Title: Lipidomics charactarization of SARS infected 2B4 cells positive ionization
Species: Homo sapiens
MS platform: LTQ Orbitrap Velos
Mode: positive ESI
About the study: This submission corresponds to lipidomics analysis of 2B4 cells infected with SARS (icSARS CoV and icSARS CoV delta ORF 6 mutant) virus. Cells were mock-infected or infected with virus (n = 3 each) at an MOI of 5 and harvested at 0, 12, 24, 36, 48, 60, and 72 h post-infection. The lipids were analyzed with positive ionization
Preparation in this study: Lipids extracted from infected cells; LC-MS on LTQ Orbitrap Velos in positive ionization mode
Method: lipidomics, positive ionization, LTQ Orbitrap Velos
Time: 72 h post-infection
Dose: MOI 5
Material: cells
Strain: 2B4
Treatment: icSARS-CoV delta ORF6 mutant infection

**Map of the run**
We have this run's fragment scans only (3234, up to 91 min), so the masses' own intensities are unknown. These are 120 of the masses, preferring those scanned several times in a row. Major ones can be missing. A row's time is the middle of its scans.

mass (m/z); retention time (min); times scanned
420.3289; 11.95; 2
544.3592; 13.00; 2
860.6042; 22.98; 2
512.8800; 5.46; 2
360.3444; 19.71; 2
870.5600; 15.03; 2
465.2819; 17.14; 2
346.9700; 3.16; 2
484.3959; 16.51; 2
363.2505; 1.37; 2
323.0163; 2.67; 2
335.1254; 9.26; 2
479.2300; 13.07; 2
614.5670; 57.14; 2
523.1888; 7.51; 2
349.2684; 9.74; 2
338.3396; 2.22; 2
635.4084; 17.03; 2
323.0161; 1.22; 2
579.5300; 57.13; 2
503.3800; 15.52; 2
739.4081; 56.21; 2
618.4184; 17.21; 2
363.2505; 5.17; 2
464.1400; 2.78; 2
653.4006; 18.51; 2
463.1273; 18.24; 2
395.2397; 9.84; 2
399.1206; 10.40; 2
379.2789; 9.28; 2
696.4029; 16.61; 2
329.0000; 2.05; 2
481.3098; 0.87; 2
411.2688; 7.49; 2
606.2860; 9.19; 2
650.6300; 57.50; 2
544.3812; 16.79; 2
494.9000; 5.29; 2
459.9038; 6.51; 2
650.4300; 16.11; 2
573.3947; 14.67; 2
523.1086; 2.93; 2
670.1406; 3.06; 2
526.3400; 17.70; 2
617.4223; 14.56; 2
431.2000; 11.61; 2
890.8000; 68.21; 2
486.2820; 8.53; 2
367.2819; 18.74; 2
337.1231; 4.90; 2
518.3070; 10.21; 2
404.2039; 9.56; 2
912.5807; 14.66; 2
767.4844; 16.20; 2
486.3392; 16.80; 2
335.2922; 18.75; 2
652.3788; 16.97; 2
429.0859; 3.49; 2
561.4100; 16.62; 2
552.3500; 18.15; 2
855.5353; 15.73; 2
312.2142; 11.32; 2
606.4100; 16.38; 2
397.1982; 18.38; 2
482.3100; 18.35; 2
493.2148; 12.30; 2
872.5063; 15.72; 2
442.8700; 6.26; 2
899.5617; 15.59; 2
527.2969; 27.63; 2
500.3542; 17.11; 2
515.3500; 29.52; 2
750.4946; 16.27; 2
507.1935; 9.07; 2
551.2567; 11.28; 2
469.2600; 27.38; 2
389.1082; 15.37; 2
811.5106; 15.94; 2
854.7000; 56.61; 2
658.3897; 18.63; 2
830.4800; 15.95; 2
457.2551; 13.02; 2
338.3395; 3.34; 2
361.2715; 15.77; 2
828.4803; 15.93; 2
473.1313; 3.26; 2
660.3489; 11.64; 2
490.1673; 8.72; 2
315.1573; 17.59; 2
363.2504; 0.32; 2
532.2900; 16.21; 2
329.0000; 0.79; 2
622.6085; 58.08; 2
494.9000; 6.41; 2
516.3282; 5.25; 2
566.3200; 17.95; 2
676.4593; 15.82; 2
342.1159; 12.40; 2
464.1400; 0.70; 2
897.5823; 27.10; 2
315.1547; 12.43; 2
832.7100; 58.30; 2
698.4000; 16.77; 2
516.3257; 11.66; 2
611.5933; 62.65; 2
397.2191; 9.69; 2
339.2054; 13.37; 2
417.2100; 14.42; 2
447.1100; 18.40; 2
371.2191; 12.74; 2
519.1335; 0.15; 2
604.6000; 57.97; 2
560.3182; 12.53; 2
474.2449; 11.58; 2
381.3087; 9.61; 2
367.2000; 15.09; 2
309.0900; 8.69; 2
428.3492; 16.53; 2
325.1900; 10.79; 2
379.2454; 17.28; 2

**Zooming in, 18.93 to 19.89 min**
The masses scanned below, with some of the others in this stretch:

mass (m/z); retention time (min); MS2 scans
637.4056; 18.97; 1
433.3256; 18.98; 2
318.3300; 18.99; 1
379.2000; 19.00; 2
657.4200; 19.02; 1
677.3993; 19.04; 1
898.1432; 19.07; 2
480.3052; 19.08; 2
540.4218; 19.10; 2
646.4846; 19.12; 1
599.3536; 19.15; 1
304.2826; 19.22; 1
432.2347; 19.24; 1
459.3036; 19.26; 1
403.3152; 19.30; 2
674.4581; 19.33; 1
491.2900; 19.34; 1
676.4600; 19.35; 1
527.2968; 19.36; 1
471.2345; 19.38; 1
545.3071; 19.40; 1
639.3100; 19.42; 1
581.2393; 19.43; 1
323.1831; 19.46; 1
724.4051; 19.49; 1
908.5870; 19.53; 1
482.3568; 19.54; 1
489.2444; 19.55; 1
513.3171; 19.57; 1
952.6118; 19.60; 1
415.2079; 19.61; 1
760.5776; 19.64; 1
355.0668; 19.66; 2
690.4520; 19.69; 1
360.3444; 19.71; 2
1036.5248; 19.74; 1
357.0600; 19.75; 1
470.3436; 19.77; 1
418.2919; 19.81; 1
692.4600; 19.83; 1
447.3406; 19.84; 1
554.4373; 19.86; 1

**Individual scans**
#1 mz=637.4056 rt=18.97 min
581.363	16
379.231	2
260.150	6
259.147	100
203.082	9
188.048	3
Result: Candidate ion formulas, none certain: C32H62O10P+, score 0.21.

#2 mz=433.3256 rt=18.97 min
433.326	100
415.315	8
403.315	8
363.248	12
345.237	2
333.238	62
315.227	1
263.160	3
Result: Precursor loses H2O to 415.315, CH2O to 403.315. Candidate ion formulas, none certain: C22H45N2O6+, score 0.55; C25H46NaO4+, score 0.13. The first would be C22H44N2O6 as [M+H]+. Assuming C22H45N2O6+: fragment formulas: 415.315 C22H43N2O5+, 403.315 C21H43N2O5+, 363.248 C17H35N2O6+, 263.160 C11H23N2O5+.

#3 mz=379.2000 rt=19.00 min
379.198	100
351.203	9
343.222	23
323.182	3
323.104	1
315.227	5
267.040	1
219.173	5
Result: Tentative composition C20H33ClNaO3+.
Peak formulas, by exact mass: 315.227: C19H32NaO2+ loss of CHClO; 343.222: C20H32NaO3+ loss of HCl; 351.203: C19H33ClNaO2+ loss of CO; 379.198: C20H33ClNaO3+ (precursor)

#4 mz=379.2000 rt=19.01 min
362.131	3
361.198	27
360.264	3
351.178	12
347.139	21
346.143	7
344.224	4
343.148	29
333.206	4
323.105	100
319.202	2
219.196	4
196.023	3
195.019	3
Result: Tentative composition C20H33ClNaO3+. This ion alone may not settle the call. Some main peaks are unassigned, so the spectrum may be mixed.

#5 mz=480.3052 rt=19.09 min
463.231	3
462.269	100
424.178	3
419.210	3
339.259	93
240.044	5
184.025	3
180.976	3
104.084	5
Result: Composition C23H47NO7P+; not identified further. This scan alone may not settle the call.

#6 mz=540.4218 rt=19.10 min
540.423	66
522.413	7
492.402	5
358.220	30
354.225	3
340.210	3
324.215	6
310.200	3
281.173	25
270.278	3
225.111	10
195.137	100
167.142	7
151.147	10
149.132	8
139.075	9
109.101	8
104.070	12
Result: Tentative composition C31H58NO6+.
Peak formulas, by exact mass: 104.070: C4H10NO2+; 109.101: C8H13+; 139.075: C8H11O2+; 149.132: C11H17+; 151.147: C11H19+; 167.142: C11H19O+; 195.137: C12H19O2+; 225.111: C12H17O4+; 281.173: C16H25O4+; 324.215: C18H30NO4+; 358.220: C18H32NO6+; 492.402: C30H54NO4+ loss of CH4O2; 522.413: C31H56NO5+ loss of H2O; 540.423: C31H58NO6+ (precursor)

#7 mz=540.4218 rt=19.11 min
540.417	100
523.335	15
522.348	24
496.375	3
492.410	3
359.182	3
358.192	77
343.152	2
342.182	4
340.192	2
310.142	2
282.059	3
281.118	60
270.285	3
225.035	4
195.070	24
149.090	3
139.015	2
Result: Tentative composition C31H58NO6+.

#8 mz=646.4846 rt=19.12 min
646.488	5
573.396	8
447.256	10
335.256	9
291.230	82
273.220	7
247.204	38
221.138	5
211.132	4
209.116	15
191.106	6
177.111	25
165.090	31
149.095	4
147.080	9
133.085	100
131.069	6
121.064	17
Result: C35H68NO9+; most likely C35H64O9 as [M+NH4]+. No structure assigned.
Peak formulas, by exact mass: 121.064: C8H9O+; 131.069: C6H11O3+; 147.080: C10H11O+; 165.090: C10H13O2+; 191.106: C12H15O2+; 209.116: C12H17O3+; 247.204: C17H27O+; 273.220: C19H29O+; 291.230: C19H31O2+; 335.256: C21H35O3+; 447.256: C22H39O9+; 573.396: C31H57O9+ loss of C4H11N; 646.488: C35H68NO9+ (precursor)
Candidates for C35H64O9 [M+NH4]+, with the chance of each: CCCCCCCCCc1ccc(OCCOCCOCCOCCOCCOCCOCCOCCOCCCC)cc1: 8%; CCCCCCCCCc1ccc(OCCOCCOCCOCCOCCOCCOCCOCCOC(C)(C)C)cc1 (in silico): 6%; other: 86%

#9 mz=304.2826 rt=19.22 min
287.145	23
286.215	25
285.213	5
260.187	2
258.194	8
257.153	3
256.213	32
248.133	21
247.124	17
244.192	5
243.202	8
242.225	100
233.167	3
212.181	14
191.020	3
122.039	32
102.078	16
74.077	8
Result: Composition C17H38NO3+; not identified further. This scan alone may not settle the call.

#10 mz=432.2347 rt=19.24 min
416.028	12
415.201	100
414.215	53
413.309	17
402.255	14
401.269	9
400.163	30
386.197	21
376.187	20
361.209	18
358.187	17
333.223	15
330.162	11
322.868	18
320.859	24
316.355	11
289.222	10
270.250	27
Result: Tentative composition C24H34NO6+. This scan alone may not settle the call.

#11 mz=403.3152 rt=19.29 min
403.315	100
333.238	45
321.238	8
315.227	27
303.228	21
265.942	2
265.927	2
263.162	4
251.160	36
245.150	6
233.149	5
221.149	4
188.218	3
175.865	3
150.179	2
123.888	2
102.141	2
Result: Candidate ion formulas, none certain: C21H43N2O5+, score 0.69; C26H43O3+, score 0.23. The first would be C21H42N2O5 as [M+H]+. Assuming C21H43N2O5+: peaks explained: 333.238 C16H33N2O5+, 315.227 C16H31N2O4+, 263.162 C11H23N2O5+, 251.160 C10H23N2O5+, 245.150 C11H21N2O4+, 233.149 C10H21N2O4+, 221.149 C9H21N2O4+.

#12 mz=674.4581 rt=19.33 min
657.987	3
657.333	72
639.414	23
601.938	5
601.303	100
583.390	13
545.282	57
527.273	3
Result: Tentative composition C39H64NO8+. This scan alone may not settle the call. Some main peaks are unassigned, so the spectrum may be mixed.

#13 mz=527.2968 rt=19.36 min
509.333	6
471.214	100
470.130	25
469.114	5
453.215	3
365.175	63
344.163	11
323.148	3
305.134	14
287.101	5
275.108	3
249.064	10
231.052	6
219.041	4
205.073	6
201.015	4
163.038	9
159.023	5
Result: Tentative composition C31H43O7+. This scan alone may not settle the call.

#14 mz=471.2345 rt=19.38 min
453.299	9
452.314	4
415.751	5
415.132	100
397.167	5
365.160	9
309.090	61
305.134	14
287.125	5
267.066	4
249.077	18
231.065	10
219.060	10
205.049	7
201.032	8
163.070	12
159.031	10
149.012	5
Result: Composition C27H35O7+; not identified further. This scan alone may not settle the call. Some main peaks are unassigned, so the spectrum may be mixed.

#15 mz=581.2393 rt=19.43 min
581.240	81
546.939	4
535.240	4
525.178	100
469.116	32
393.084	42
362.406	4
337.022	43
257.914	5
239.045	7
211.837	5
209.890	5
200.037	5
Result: Precursor loses C4H8 to 525.178. Candidate ion formulas, none certain: C25H41O15+, score 0.55. The first would be C25H40O15 as [M+H]+. Assuming C25H41O15+: peaks explained: 535.240 C24H39O13+, 525.178 C21H33O15+, 469.116 C17H25O15+, 393.084 C11H21O15+.

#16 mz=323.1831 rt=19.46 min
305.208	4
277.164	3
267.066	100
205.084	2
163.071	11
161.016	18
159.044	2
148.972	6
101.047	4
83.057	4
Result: Tentative composition C18H27O5+. This scan alone may not settle the call. Some main peaks are unassigned, so the spectrum may be mixed.

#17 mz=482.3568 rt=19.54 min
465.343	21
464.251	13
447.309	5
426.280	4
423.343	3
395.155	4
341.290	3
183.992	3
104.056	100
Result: Composition C24H53NO6P+; not identified further. This scan alone may not settle the call. Some main peaks are unassigned, so the spectrum may be mixed.

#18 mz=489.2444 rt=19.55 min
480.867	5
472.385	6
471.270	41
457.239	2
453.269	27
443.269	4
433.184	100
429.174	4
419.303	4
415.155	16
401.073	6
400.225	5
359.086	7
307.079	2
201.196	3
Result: Precursor loses HCl to 453.269, C4H8 to 433.184.

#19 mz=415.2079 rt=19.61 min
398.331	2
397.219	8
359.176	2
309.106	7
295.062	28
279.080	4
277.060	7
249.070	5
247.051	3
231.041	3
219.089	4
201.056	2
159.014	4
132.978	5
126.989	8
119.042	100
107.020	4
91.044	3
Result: Tentative composition C24H31O6+. This scan alone may not settle the call. Some main peaks are unassigned, so the spectrum may be mixed.

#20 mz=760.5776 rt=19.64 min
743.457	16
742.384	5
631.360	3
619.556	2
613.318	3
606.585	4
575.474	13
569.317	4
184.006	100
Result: Tentative composition C42H83NO8P+.
Peak formulas, by exact mass: 575.474: C33H68O5P+

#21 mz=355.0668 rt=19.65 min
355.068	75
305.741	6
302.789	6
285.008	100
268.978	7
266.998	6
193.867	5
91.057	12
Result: Likely siloxane background ion.

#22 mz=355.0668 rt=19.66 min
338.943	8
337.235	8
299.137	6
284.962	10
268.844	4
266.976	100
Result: Likely inorganic or metal-containing ion. This scan alone may not settle the call.

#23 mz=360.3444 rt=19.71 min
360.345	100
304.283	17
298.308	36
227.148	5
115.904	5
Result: Tentative composition C21H46NO3+.
Peak formulas, by exact mass: 298.308: C19H40NO+ loss of C2H6O2; 304.283: C17H38NO3+ loss of C4H8; 360.345: C21H46NO3+ (precursor)

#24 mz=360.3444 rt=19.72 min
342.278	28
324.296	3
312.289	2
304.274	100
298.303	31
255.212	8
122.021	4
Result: Tentative composition C21H46NO3+. This scan alone may not settle the call.

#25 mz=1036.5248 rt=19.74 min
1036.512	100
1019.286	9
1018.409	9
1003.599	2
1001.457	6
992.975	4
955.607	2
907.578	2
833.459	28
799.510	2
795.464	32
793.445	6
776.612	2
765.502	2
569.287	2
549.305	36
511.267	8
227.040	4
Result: Tentative composition C49H82NO22+. This scan alone may not settle the call.
Peak formulas, by exact mass: 227.040: C6H11O9+; 765.502: C39H73O14+

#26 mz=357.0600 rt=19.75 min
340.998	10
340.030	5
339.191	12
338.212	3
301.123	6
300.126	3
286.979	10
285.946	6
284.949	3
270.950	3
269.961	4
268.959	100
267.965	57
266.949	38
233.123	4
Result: Likely inorganic or metal-containing ion. This scan alone may not settle the call.

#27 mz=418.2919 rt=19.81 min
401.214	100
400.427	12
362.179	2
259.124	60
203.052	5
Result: Tentative composition C25H40NO4+. This scan alone may not settle the call. Some main peaks are unassigned, so the spectrum may be mixed.

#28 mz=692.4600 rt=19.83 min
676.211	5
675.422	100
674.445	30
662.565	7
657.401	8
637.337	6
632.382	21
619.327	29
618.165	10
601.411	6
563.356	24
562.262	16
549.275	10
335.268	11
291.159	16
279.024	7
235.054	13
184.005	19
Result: Tentative composition C41H62N3O6+. This scan alone may not settle the call.

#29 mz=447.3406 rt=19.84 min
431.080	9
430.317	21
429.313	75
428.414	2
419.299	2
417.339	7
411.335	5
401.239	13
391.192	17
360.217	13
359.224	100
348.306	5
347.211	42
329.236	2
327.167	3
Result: Tentative composition C26H48NaO4+. This scan alone may not settle the call. Some main peaks are unassigned, so the spectrum may be mixed.

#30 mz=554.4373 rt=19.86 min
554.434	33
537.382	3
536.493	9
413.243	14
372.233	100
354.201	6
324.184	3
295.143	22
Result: Tentative composition C32H60NO6+. This scan alone may not settle the call.
Peak formulas, by exact mass: 372.233: C19H34NO6+; 554.434: C32H60NO6+ (precursor)

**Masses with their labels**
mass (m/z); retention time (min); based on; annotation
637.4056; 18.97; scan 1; unlabelled
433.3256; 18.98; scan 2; unlabelled
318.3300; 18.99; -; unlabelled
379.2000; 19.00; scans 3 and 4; tentatively C20H33ClNaO3+
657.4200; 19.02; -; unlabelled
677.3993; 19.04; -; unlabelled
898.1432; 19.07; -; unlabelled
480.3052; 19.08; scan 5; probably C23H47NO7P+
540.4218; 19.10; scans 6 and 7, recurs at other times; tentatively C31H58NO6+ (perhaps background, or a peak's tail)
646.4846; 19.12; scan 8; probably C35H64O9 [M+NH4]+
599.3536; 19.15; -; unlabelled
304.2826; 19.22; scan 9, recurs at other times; probably C17H38NO3+ (perhaps background, or a peak's tail)
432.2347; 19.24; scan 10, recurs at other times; tentatively C24H34NO6+ (perhaps background, or a peak's tail)
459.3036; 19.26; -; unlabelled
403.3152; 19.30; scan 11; unlabelled
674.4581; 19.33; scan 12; tentatively C39H64NO8+ (the spectrum may be mixed)
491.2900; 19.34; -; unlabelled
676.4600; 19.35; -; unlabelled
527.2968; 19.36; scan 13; tentatively C31H43O7+
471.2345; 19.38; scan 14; probably C27H35O7+ (the spectrum may be mixed)
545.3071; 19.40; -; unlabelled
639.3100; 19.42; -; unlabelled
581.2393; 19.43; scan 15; unlabelled
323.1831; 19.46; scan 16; tentatively C18H27O5+ (the spectrum may be mixed)
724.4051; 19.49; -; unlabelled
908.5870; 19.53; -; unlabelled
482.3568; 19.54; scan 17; probably C24H53NO6P+ (the spectrum may be mixed)
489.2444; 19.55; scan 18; unlabelled
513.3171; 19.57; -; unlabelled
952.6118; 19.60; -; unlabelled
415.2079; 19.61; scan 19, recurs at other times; tentatively C24H31O6+ (the spectrum may be mixed) (perhaps background, or a peak's tail)
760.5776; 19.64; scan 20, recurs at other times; tentatively C42H83NO8P+ (perhaps background, or a peak's tail)
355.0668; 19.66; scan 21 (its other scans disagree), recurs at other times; probably a siloxane background ion (perhaps background, or a peak's tail)
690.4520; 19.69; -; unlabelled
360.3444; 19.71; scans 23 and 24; tentatively C21H46NO3+
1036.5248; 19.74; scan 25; tentatively C49H82NO22+
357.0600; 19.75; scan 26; probably an inorganic or metal-containing ion
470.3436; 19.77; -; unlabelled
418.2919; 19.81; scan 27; tentatively C25H40NO4+ (the spectrum may be mixed)
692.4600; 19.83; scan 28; tentatively C41H62N3O6+
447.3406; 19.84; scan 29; tentatively C26H48NaO4+ (the spectrum may be mixed)
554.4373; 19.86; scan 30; tentatively C32H60NO6+